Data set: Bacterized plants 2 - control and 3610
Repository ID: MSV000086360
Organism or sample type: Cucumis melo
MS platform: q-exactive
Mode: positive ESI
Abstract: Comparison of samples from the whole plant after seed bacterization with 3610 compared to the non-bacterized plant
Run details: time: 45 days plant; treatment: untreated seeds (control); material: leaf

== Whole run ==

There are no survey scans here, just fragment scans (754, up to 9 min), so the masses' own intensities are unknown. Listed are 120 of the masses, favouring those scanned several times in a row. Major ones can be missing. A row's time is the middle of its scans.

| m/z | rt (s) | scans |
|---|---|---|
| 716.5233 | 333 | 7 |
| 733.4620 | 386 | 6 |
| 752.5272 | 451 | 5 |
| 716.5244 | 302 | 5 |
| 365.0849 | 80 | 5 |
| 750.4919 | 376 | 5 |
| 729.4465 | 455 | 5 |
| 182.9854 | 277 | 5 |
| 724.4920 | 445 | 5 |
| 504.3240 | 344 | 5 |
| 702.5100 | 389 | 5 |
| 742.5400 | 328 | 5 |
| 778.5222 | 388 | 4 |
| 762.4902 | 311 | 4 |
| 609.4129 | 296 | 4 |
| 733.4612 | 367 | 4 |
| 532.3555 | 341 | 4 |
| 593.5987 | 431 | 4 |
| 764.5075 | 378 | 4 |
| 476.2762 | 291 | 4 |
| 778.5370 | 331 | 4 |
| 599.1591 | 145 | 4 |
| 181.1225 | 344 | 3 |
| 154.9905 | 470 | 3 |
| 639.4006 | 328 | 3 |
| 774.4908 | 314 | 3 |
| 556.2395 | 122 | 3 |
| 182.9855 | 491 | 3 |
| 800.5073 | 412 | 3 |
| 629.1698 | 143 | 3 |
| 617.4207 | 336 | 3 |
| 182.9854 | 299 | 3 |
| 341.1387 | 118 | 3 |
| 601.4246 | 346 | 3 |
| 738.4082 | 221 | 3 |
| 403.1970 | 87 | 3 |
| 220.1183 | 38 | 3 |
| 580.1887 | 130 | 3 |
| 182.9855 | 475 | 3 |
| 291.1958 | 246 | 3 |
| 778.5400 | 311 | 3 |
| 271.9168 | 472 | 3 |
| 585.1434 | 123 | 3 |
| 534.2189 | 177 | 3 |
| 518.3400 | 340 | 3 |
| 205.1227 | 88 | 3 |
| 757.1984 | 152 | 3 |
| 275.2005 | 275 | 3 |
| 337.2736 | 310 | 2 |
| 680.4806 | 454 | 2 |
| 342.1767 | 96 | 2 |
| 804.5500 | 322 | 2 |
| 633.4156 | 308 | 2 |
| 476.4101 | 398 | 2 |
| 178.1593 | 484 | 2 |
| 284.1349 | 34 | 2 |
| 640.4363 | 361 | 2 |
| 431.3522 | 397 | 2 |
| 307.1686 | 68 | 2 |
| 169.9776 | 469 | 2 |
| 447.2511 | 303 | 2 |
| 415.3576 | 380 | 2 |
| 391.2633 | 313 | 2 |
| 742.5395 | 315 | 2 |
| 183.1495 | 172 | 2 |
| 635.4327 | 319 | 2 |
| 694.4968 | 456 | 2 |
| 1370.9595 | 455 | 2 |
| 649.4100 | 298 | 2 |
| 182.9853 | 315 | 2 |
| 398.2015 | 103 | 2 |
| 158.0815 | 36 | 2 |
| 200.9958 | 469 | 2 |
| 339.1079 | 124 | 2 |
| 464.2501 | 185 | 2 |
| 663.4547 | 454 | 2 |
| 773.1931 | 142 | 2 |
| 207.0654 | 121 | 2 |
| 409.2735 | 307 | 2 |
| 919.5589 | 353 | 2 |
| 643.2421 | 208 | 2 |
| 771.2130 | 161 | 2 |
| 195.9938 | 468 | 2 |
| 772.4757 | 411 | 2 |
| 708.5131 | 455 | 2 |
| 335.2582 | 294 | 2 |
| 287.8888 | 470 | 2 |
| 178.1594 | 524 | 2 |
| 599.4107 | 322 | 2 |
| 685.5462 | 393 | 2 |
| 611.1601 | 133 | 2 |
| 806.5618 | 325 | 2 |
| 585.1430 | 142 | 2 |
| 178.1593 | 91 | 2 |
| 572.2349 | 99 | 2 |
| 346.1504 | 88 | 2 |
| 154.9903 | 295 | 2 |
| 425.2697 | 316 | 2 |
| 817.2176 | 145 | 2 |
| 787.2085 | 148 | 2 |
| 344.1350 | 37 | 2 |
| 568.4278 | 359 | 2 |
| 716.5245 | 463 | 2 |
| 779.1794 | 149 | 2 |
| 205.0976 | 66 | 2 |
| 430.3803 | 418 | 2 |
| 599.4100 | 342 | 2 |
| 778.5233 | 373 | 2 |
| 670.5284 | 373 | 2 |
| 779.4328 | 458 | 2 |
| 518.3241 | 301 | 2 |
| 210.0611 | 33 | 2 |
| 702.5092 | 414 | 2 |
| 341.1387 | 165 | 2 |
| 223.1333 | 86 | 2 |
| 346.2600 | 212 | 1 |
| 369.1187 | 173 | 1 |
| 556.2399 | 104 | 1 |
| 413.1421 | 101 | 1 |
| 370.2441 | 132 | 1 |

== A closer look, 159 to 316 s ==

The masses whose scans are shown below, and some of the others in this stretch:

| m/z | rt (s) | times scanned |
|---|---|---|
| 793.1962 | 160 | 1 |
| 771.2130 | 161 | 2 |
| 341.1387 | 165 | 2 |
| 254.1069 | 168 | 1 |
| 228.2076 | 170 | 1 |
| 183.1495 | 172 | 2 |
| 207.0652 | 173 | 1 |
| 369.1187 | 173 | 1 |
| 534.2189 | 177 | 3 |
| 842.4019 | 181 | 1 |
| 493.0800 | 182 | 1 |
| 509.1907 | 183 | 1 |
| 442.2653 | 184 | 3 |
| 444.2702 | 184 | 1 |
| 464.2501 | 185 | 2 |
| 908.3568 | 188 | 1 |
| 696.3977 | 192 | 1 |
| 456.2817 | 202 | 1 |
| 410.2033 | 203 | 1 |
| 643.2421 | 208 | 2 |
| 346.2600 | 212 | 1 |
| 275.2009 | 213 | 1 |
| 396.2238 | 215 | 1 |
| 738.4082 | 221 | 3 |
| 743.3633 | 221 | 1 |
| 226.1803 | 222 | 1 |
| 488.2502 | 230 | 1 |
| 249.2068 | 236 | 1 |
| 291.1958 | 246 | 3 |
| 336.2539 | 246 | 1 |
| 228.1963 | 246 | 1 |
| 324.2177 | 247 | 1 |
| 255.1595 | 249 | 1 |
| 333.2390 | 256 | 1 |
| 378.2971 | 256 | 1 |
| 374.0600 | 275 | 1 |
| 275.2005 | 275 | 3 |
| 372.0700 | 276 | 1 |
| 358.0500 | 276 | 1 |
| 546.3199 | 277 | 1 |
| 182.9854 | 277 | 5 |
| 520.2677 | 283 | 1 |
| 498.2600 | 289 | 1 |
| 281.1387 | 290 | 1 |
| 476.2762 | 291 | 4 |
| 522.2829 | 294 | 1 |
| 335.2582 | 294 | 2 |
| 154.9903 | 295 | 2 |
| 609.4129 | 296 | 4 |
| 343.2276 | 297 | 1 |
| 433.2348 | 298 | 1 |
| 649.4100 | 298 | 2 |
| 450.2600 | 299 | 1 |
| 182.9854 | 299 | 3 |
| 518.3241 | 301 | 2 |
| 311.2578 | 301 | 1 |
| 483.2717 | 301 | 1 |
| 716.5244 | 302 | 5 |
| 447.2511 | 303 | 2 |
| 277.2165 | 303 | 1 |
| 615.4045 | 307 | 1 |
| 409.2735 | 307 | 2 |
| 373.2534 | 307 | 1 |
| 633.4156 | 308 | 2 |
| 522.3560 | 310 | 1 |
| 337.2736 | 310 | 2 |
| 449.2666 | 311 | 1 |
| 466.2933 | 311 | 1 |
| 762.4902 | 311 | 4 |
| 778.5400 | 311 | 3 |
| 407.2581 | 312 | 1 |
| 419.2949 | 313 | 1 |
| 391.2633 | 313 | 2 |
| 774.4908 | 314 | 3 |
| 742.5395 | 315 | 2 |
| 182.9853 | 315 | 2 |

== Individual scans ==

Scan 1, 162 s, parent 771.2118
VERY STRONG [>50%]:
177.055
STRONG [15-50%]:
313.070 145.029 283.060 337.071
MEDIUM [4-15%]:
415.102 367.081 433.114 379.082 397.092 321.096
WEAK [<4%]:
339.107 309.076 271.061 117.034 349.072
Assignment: Composition C37H39O18+; not identified further. Confidence 1.00.
Peak assignments:
  145.029: C9H5O2+
  177.055: C10H9O3+
  283.060: C16H11O5+
  313.070: C17H13O6+
  321.096: C16H17O7+
  337.071: C19H13O6+
  367.081: C20H15O7+
  379.082: C21H15O7+
  397.092: C21H17O8+
  415.102: C21H19O9+
  433.114: C21H21O10+

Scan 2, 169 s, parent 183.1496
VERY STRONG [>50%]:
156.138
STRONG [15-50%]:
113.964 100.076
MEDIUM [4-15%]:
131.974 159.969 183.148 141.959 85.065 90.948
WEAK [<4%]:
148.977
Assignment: C10H19N2O+; most likely C10H18N2O as [M+H]+. No structure assigned. A better scan would help confirm this. Confidence 0.93.
Peak assignments:
  85.065: C5H9O+
  100.076: C5H10NO+
  156.138: C9H18NO+
  183.148: precursor

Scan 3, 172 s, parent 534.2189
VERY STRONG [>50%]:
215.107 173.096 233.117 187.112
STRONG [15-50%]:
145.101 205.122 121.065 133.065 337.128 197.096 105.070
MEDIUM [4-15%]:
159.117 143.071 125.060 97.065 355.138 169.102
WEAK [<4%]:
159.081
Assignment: C23H36NO13+; most likely C23H32O13 as [M+NH4]+. No structure assigned. Confidence 1.00.
Peak assignments:
  97.065: C6H9O+
  105.070: C8H9+
  121.065: C8H9O+
  125.060: C7H9O2+
  133.065: C9H9O+
  143.071: C7H11O3+
  145.101: C11H13+
  159.117: C12H15+
  169.102: C13H13+
  173.096: C12H13O+
  187.112: C13H15O+
  197.096: C14H13O+
  205.122: C13H17O2+
  215.107: C14H15O2+
  233.117: C14H17O3+
  337.128: C17H21O7+
  355.138: C17H23O8+

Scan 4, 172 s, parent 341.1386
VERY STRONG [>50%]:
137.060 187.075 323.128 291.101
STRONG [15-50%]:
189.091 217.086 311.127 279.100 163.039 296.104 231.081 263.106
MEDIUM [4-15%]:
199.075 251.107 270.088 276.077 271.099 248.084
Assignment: Composition C20H21O5+; not identified further. Confidence 1.00.
Peak assignments:
  137.060: C8H9O2+
  163.039: C9H7O3+
  187.075: C12H11O2+
  189.091: C12H13O2+
  199.075: C13H11O2+
  217.086: C13H13O3+
  231.081: C17H11O+
  251.107: C17H15O2+
  263.106: C18H15O2+
  291.101: C19H15O3+
  296.104: C18H16O4+•
  311.127: C19H19O4+
  323.128: C20H19O4+

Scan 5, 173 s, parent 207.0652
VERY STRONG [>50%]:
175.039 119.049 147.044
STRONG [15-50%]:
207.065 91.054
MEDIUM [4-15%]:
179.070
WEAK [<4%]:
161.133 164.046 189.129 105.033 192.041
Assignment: Composition C11H11O4+; not identified further. Confidence 1.00.
Peak assignments:
  91.054: C7H7+
  119.049: C8H7O+
  147.044: C9H7O2+
  175.039: C10H7O3+
  179.070: C10H11O3+
  207.065: precursor

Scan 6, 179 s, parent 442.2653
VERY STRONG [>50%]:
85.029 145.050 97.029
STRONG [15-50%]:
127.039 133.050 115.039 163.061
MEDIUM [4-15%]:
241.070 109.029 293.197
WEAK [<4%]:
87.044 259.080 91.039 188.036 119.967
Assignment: C19H36O10, seen as [M+NH4]+. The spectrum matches 2-octoxy-6-[[(2S,3R,4S,5R)-3,4,5-trihydroxyoxan-2-yl]oxymethyl]oxane-3,4,5-triol, CCCCCCCCOC1OC(COC2OCC(O)C(O)C2O)C(O)C(O)C1O (MSI level 2). A positional isomer or stereoisomer could give the same spectrum.
Peak assignments:
  85.029: C4H5O2+
  87.044: C4H7O2+
  91.039: C3H7O3+
  97.029: C5H5O2+
  109.029: C6H5O2+
  115.039: C5H7O3+
  127.039: C6H7O3+
  133.050: C5H9O4+
  145.050: C6H9O4+
  163.061: C6H11O5+
  241.070: C11H13O6+
  293.197: C14H29O6+

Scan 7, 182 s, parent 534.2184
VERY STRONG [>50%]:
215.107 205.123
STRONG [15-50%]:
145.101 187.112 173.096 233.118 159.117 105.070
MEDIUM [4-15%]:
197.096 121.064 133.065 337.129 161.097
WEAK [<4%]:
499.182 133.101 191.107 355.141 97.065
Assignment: C23H36NO13+; most likely C23H32O13 as [M+NH4]+. No structure assigned. Confidence 0.98.
Peak assignments:
  105.070: C8H9+
  121.064: C8H9O+
  133.065: C9H9O+
  145.101: C11H13+
  159.117: C12H15+
  161.097: C11H13O+
  173.096: C12H13O+
  187.112: C13H15O+
  197.096: C14H13O+
  205.123: C13H17O2+
  215.107: C14H15O2+
  233.118: C14H17O3+
  337.129: C17H21O7+

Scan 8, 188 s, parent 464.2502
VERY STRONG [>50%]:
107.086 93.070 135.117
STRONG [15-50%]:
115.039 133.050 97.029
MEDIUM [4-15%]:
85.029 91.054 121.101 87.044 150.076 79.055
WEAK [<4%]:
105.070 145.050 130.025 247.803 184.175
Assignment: [M+NH4]+ of C21H34O10; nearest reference CC1(C)C2CC=C(COC3OC(COC4OCC(O)(CO)C4O)C(O)C(O)C3O)C1C2, or a close isomer.
Peak assignments:
  79.055: C6H7+
  85.029: C4H5O2+
  87.044: C4H7O2+
  91.054: C7H7+
  93.070: C7H9+
  97.029: C5H5O2+
  105.070: C8H9+
  107.086: C8H11+
  115.039: C5H7O3+
  133.050: C5H9O4+
  135.117: C10H15+
  145.050: C6H9O4+
  150.076: C5H12NO4+

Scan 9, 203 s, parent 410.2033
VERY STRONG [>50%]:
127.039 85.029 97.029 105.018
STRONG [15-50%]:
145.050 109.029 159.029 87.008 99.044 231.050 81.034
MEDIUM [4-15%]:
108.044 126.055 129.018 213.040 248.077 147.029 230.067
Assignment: C17H32NO10+; most likely C17H28O10 as [M+NH4]+. No structure assigned. Confidence 0.91.
Candidates for C17H28O10 [M+NH4]+, with the chance of each:
  0.19 CCCCCCCC(=O)OC1OC(COC(=O)CC(=O)O)C(O)C(O)C1O (in silico)
  0.81 something else
Peak assignments:
  81.034: C5H5O+
  85.029: C4H5O2+
  87.008: C3H3O3+
  97.029: C5H5O2+
  99.044: C5H7O2+
  105.018: C3H5O4+
  109.029: C6H5O2+
  127.039: C6H7O3+
  129.018: C5H5O4+
  145.050: C6H9O4+
  147.029: C5H7O5+
  159.029: C6H7O5+
  213.040: C9H9O6+
  248.077: C9H14NO7+

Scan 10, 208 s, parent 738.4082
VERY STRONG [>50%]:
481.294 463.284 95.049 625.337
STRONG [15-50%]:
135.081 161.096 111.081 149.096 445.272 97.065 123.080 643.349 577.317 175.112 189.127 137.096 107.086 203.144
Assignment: Formula C38H56O13, ion [M+NH4]+. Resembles Cucurbitacin B 2-O-beta-D-glucoside (CC(=O)OC(C)(C)C=CC(=O)C(C)(O)C1C(O)CC2(C)C3CC=C4C(CC(OC5OC(CO)C(O)C(O)C5O)C(=O)C4(C)C)C3(C)C(=O)CC12C) but not peak for peak; possibly an isomer.
Peak assignments:
  95.049: C6H7O+
  97.065: C6H9O+
  107.086: C8H11+
  111.081: C7H11O+
  123.080: C8H11O+
  135.081: C9H11O+
  137.096: C9H13O+
  149.096: C10H13O+
  161.096: C11H13O+
  175.112: C12H15O+
  189.127: C13H17O+
  203.144: C14H19O+
  481.294: C30H41O5+

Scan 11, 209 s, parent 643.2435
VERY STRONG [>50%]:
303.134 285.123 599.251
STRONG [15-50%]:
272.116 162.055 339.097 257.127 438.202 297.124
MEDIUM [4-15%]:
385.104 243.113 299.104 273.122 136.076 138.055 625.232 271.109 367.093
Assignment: Small ions: 138.055 C7H8NO2+, 136.076 C8H10NO+. Formula: undetermined. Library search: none.

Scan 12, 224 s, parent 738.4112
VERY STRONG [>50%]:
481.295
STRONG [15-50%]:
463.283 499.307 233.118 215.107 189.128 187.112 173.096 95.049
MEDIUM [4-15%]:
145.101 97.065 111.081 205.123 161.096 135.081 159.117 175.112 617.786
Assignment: Small ions: 159.117 C12H15+, 145.101 C11H13+, 135.081 C9H11O+, 111.081 C7H11O+, 97.065 C6H9O+, 95.049 C6H7O+. Formula: undetermined. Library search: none.

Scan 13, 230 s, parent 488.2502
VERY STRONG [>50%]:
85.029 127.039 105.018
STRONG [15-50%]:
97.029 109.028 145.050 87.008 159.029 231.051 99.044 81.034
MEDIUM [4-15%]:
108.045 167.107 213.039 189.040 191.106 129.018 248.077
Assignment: C23H38NO10+; most likely C23H34O10 as [M+NH4]+. No structure assigned. Confidence 0.90.
Candidates for C23H34O10 [M+NH4]+, with the chance of each:
  0.10 CC(C)(C)c1cc(OC2OC(COC(=O)CC(=O)O)C(O)C(O)C2O)cc(C(C)(C)C)c1O (in silico)
  0.90 something else
Peak assignments:
  81.034: C5H5O+
  85.029: C4H5O2+
  87.008: C3H3O3+
  97.029: C5H5O2+
  99.044: C5H7O2+
  105.018: C3H5O4+
  109.028: C6H5O2+
  127.039: C6H7O3+
  129.018: C5H5O4+
  145.050: C6H9O4+
  159.029: C6H7O5+
  167.107: C10H15O2+
  189.040: C7H9O6+
  191.106: C12H15O2+
  213.039: C9H9O6+
  231.051: C9H11O7+
  248.077: C9H14NO7+

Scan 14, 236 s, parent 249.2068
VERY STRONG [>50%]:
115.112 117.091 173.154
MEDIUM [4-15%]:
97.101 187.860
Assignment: C13H29O4+; most likely C13H28O4 as [M+H]+. No structure assigned. Confidence 0.99. Likely class: Organooxygen compounds.
Peak assignments:
  97.101: C7H13+
  115.112: C7H15O+
  117.091: C6H13O2+
  173.154: C10H21O2+

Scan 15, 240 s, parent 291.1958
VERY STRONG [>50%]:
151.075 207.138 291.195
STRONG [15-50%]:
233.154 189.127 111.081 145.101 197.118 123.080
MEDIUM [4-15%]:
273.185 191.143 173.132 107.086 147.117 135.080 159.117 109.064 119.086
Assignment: Composition C18H27O3+; not identified further. Confidence 0.99.
Peak assignments:
  107.086: C8H11+
  109.064: C7H9O+
  111.081: C7H11O+
  119.086: C9H11+
  123.080: C8H11O+
  135.080: C9H11O+
  145.101: C11H13+
  147.117: C11H15+
  151.075: C9H11O2+
  159.117: C12H15+
  173.132: C13H17+
  189.127: C13H17O+
  191.143: C13H19O+
  197.118: C11H17O3+
  207.138: C13H19O2+
  233.154: C15H21O2+
  273.185: C18H25O2+
  291.195: precursor

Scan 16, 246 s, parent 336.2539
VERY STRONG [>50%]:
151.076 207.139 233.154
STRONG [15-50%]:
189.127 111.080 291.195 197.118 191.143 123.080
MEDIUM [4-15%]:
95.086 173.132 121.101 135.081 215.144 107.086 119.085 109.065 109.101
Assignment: Composition C20H34NO3+; not identified further. Confidence 0.99.
Peak assignments:
  95.086: C7H11+
  107.086: C8H11+
  109.065: C7H9O+
  109.101: C8H13+
  111.080: C7H11O+
  119.085: C9H11+
  121.101: C9H13+
  123.080: C8H11O+
  135.081: C9H11O+
  151.076: C9H11O2+
  173.132: C13H17+
  189.127: C13H17O+
  191.143: C13H19O+
  197.118: C11H17O3+
  207.139: C13H19O2+
  233.154: C15H21O2+
  291.195: C18H27O3+

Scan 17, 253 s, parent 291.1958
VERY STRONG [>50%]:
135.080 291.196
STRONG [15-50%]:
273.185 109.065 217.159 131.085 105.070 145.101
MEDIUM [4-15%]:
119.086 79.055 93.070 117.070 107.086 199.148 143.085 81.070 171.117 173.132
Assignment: Composition C18H27O3+; not identified further. Confidence 1.00.
Peak assignments:
  79.055: C6H7+
  81.070: C6H9+
  93.070: C7H9+
  105.070: C8H9+
  107.086: C8H11+
  109.065: C7H9O+
  117.070: C9H9+
  119.086: C9H11+
  131.085: C10H11+
  135.080: C9H11O+
  143.085: C11H11+
  145.101: C11H13+
  171.117: C13H15+
  173.132: C13H17+
  199.148: C15H19+
  217.159: C15H21O+
  273.185: C18H25O2+
  291.196: precursor

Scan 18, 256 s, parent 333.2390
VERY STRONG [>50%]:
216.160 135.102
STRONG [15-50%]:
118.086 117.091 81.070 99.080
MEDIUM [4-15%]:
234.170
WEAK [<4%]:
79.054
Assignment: C16H33N2O5+; most likely C16H32N2O5 as [M+H]+. No structure assigned. Confidence 0.87.
Peak assignments:
  81.070: C6H9+
  99.080: C6H11O+
  117.091: C6H13O2+
  118.086: C5H12NO2+
  135.102: C6H15O3+
  216.160: C11H22NO3+
  234.170: C11H24NO4+

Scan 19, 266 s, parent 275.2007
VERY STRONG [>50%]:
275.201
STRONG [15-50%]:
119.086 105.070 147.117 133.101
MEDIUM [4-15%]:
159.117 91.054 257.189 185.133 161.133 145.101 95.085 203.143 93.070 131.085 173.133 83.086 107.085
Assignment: Composition C18H27O2+; not identified further. Confidence 1.00.
Peak assignments:
  83.086: C6H11+
  91.054: C7H7+
  93.070: C7H9+
  95.085: C7H11+
  105.070: C8H9+
  107.085: C8H11+
  119.086: C9H11+
  131.085: C10H11+
  133.101: C10H13+
  145.101: C11H13+
  147.117: C11H15+
  159.117: C12H15+
  161.133: C12H17+
  173.133: C13H17+
  185.133: C14H17+
  203.143: C14H19O+
  275.201: precursor

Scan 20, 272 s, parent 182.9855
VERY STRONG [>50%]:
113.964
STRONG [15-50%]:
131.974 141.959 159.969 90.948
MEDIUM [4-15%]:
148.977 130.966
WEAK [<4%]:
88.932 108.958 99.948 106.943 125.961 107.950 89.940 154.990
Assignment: Likely inorganic or metal-containing ion. Confidence 0.80.

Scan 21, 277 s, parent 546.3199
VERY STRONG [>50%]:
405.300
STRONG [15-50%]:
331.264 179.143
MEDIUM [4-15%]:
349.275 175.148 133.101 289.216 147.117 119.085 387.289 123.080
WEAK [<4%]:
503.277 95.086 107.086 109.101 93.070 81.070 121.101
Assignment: Composition C27H49NO8P+; not identified further. Confidence 0.99. Likely class: Glycerophospholipids.
Peak assignments:
  119.085: C9H11+
  123.080: C8H11O+
  133.101: C10H13+
  147.117: C11H15+
  175.148: C13H19+
  179.143: C12H19O+
  289.216: C19H29O2+
  331.264: C22H35O2+
  349.275: C22H37O3+
  387.289: C25H39O3+
  405.300: C25H41O4+

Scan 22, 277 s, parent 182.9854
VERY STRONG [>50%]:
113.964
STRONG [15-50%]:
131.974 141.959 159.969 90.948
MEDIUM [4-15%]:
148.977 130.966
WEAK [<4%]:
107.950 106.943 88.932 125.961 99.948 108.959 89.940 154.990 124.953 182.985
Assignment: Likely inorganic or metal-containing ion. Confidence 0.80.

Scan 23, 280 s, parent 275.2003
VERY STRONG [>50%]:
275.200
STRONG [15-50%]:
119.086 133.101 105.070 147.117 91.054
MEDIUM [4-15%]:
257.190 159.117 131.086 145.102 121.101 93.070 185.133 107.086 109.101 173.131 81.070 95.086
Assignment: Composition C18H27O2+; not identified further. Confidence 1.00. Likely class: Fatty Acyls.
Peak assignments:
  81.070: C6H9+
  91.054: C7H7+
  93.070: C7H9+
  95.086: C7H11+
  105.070: C8H9+
  107.086: C8H11+
  109.101: C8H13+
  119.086: C9H11+
  121.101: C9H13+
  131.086: C10H11+
  133.101: C10H13+
  145.102: C11H13+
  147.117: C11H15+
  159.117: C12H15+
  185.133: C14H17+
  257.190: C18H25O+
  275.200: precursor

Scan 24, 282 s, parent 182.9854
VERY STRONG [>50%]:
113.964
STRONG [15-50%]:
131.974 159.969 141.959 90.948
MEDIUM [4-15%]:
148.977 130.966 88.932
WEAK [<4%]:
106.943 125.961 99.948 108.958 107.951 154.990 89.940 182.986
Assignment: Likely inorganic or metal-containing ion. Confidence 0.80.

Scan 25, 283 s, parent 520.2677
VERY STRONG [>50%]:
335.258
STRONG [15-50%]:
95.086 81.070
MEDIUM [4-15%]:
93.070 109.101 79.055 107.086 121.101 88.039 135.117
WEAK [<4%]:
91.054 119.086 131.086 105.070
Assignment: Composition C24H43NO9P+; not identified further. Confidence 0.99.
Peak assignments:
  79.055: C6H7+
  81.070: C6H9+
  88.039: C3H6NO2+
  93.070: C7H9+
  95.086: C7H11+
  107.086: C8H11+
  109.101: C8H13+
  121.101: C9H13+
  135.117: C10H15+
  335.258: C21H35O3+

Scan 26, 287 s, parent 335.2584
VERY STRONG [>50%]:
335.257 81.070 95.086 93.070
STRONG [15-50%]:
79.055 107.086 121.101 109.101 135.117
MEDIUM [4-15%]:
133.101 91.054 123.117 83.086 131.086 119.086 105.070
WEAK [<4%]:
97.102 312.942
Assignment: Composition C21H35O3+; not identified further. Confidence 1.00.
Peak assignments:
  79.055: C6H7+
  81.070: C6H9+
  83.086: C6H11+
  91.054: C7H7+
  93.070: C7H9+
  95.086: C7H11+
  97.102: C7H13+
  105.070: C8H9+
  107.086: C8H11+
  109.101: C8H13+
  119.086: C9H11+
  121.101: C9H13+
  123.117: C9H15+
  131.086: C10H11+
  133.101: C10H13+
  135.117: C10H15+
  335.257: precursor

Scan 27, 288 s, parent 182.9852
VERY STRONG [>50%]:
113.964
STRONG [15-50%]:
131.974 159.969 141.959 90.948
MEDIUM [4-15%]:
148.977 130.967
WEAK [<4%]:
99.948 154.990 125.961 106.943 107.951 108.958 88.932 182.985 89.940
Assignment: Likely inorganic or metal-containing ion. Confidence 0.80.

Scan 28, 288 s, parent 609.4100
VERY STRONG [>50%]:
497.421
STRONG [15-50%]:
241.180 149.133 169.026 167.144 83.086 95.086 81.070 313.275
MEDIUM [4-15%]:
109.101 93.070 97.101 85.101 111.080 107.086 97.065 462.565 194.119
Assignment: C31H62O9P+; most likely C31H61O9P as [M+H]+. No structure assigned. Confidence 0.92. Likely class: Glycerophospholipids.
Candidates for C31H61O9P [M+H]+, with the chance of each:
  0.16 CCCCCCCCCCCCCCCC(=O)OCC(COP(=O)(O)OC)OC(=O)CCCCCCCCCCO (in silico)
  0.03 CCCCCCCCCCCCCCCC(=O)OC(COC(=O)CCCCCCCCCCO)COP(=O)(O)OC (in silico)
  0.81 something else
Peak assignments:
  81.070: C6H9+
  83.086: C6H11+
  85.101: C6H13+
  93.070: C7H9+
  95.086: C7H11+
  97.065: C6H9O+
  97.101: C7H13+
  107.086: C8H11+
  109.101: C8H13+
  111.080: C7H11O+
  149.133: C11H17+
  167.144: C11H19O+
  169.026: C4H10O5P+
  241.180: C14H25O3+
  313.275: C19H37O3+
  497.421: C30H57O5+

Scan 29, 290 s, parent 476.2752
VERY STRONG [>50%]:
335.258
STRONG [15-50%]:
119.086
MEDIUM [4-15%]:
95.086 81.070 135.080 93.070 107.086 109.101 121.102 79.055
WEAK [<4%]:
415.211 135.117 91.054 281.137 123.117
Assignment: Composition C23H43NO7P+; not identified further. Confidence 1.00.
Peak assignments:
  79.055: C6H7+
  81.070: C6H9+
  93.070: C7H9+
  95.086: C7H11+
  107.086: C8H11+
  109.101: C8H13+
  119.086: C9H11+
  121.102: C9H13+
  135.080: C9H11O+
  335.258: C21H35O3+

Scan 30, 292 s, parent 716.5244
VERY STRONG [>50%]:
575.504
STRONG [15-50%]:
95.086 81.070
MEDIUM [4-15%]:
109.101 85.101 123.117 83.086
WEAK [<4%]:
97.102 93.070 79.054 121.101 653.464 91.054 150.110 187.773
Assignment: Level 3: PE 34:2 | C39H74NO8P | [M+H]+. Sum composition; the individual chains are not resolved.
Peak assignments:
  81.070: C6H9+
  83.086: C6H11+
  85.101: C6H13+
  95.086: C7H11+
  109.101: C8H13+
  123.117: C9H15+
  575.504: C37H67O4+

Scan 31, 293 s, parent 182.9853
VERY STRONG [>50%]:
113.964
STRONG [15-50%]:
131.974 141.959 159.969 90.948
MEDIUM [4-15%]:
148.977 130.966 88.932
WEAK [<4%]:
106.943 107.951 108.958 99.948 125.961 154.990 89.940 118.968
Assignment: Likely inorganic or metal-containing ion. Confidence 0.80.

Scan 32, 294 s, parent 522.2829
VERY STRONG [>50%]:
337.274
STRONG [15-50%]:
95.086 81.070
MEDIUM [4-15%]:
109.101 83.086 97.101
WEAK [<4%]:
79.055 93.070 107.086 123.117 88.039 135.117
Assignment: Composition C24H45NO9P+; not identified further. Confidence 1.00.
Peak assignments:
  81.070: C6H9+
  83.086: C6H11+
  95.086: C7H11+
  97.101: C7H13+
  109.101: C8H13+
  337.274: C21H37O3+

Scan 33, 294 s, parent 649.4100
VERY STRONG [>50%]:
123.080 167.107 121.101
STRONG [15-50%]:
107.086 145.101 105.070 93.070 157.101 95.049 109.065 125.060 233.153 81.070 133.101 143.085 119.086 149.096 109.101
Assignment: Tentative composition C40H57O7+. Confidence 0.55.
Peak assignments:
  81.070: C6H9+
  93.070: C7H9+
  95.049: C6H7O+
  105.070: C8H9+
  107.086: C8H11+
  109.065: C7H9O+
  109.101: C8H13+
  119.086: C9H11+
  121.101: C9H13+
  123.080: C8H11O+
  125.060: C7H9O2+
  133.101: C10H13+
  143.085: C11H11+
  145.101: C11H13+
  149.096: C10H13O+
  157.101: C12H13+
  167.107: C10H15O2+
  233.153: C15H21O2+

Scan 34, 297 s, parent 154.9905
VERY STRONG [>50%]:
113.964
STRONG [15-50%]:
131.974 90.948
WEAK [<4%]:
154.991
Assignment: Likely inorganic or metal-containing ion. Confidence 0.80.

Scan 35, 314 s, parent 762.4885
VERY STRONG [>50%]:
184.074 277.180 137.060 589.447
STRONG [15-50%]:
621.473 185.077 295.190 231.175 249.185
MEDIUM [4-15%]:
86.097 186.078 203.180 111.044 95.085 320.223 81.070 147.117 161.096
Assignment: Small ions: 147.117 C11H15+, 111.044 C6H7O2+, 95.085 C7H11+, 86.097 C5H12N+, 81.070 C6H9+. Formula: undetermined. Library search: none.

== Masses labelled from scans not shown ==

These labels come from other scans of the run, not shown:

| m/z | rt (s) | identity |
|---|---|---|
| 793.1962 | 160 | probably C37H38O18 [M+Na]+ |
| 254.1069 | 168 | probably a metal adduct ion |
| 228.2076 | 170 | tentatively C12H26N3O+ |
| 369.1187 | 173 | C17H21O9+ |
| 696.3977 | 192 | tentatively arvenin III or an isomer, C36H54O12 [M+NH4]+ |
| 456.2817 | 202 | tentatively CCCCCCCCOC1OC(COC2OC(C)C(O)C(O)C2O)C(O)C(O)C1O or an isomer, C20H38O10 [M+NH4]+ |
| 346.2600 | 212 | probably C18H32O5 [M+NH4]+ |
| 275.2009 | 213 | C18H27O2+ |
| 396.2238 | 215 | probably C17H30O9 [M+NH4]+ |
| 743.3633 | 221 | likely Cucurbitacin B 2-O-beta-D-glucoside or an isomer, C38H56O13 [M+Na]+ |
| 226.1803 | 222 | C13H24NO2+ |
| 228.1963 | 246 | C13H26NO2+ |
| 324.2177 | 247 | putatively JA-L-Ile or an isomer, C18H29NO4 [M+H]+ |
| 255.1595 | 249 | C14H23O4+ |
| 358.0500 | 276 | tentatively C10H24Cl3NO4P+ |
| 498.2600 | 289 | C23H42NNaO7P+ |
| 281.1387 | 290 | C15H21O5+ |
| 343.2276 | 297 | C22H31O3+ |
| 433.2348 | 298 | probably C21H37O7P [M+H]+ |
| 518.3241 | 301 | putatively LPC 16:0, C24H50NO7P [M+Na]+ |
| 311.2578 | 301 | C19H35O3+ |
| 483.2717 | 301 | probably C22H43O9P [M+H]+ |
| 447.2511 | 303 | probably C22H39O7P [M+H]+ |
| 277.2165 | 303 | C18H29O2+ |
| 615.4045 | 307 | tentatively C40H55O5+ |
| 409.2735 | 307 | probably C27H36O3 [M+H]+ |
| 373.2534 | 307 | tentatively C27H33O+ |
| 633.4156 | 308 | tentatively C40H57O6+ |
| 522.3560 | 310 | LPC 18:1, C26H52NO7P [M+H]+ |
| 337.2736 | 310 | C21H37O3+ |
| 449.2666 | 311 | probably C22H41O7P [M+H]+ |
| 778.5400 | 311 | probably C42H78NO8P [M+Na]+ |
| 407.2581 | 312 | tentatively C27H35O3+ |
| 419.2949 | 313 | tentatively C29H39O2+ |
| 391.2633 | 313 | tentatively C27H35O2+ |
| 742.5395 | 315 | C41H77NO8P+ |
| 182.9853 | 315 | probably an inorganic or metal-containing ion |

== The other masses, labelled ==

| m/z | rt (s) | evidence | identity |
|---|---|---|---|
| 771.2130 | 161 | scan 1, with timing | probably [M+H]+ of the molecule that gives 793.1962 (C37H38O18) |
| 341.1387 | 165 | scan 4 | C20H21O5+ |
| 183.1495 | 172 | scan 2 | probably C10H18N2O [M+H]+ |
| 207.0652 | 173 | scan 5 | C11H11O4+ |
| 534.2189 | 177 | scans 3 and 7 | probably C23H32O13 [M+NH4]+ |
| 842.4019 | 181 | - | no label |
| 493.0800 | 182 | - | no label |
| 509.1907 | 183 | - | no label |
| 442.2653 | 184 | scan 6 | putatively 2-octoxy-6-[[(2S,3R,4S,5R)-3,4,5-trihydroxyoxan-2-yl]oxymethyl]oxane-3,4,5-triol or an isomer, C19H36O10 [M+NH4]+ |
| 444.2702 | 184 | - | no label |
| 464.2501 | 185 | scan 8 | tentatively CC1(C)C2CC=C(COC3OC(COC4OCC(O)(CO)C4O)C(O)C(O)C3O)C1C2 or an isomer, C21H34O10 [M+NH4]+ |
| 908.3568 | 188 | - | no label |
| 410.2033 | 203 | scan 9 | probably C17H28O10 [M+NH4]+ |
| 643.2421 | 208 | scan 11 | no label |
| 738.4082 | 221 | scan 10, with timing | probably [M+NH4]+ of the molecule that gives 743.3633 (likely Cucurbitacin B 2-O-beta-D-glucoside or an isomer) |
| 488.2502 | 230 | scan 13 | probably C23H34O10 [M+NH4]+ |
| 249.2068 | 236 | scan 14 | probably C13H28O4 [M+H]+ |
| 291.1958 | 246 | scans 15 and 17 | C18H27O3+ |
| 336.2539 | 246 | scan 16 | C20H34NO3+ |
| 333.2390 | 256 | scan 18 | probably C16H32N2O5 [M+H]+ |
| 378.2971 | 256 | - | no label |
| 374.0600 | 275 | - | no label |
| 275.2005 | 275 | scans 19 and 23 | C18H27O2+ |
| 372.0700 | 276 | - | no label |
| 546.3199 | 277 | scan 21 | C27H49NO8P+ |
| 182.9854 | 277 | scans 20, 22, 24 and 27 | probably an inorganic or metal-containing ion |
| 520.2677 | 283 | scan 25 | C24H43NO9P+ |
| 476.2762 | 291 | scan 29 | C23H43NO7P+ |
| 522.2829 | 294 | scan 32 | C24H45NO9P+ |
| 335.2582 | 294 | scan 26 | C21H35O3+ |
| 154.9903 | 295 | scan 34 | probably an inorganic or metal-containing ion |
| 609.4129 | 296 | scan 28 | probably C31H61O9P [M+H]+ |
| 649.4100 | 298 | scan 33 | tentatively C40H57O7+ |
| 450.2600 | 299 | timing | probably [M+NH4]+ of the molecule that gives 433.2348 (C21H37O7P) |
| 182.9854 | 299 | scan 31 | probably an inorganic or metal-containing ion |
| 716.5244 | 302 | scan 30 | PE 34:2, C39H74NO8P [M+H]+ |
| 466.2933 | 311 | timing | probably [M+NH4]+ of the molecule that gives 449.2666 (C22H41O7P) |
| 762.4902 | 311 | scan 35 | no label |
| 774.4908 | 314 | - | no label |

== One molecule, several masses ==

- At 160 s, 2 masses probably come from one molecule, C37H38O18: 793.1962 [M+Na]+ and 771.2130 [M+H]+.
- At 221 s, 2 masses probably come from one molecule, likely Cucurbitacin B 2-O-beta-D-glucoside or an isomer (C38H56O13): 743.3633 [M+Na]+ and 738.4082 [M+NH4]+.
- At 298 s, 2 masses probably come from one molecule, C21H37O7P: 433.2348 [M+H]+ and 450.2600 [M+NH4]+.
- At 311 s, 2 masses probably come from one molecule, C22H41O7P: 449.2666 [M+H]+ and 466.2933 [M+NH4]+.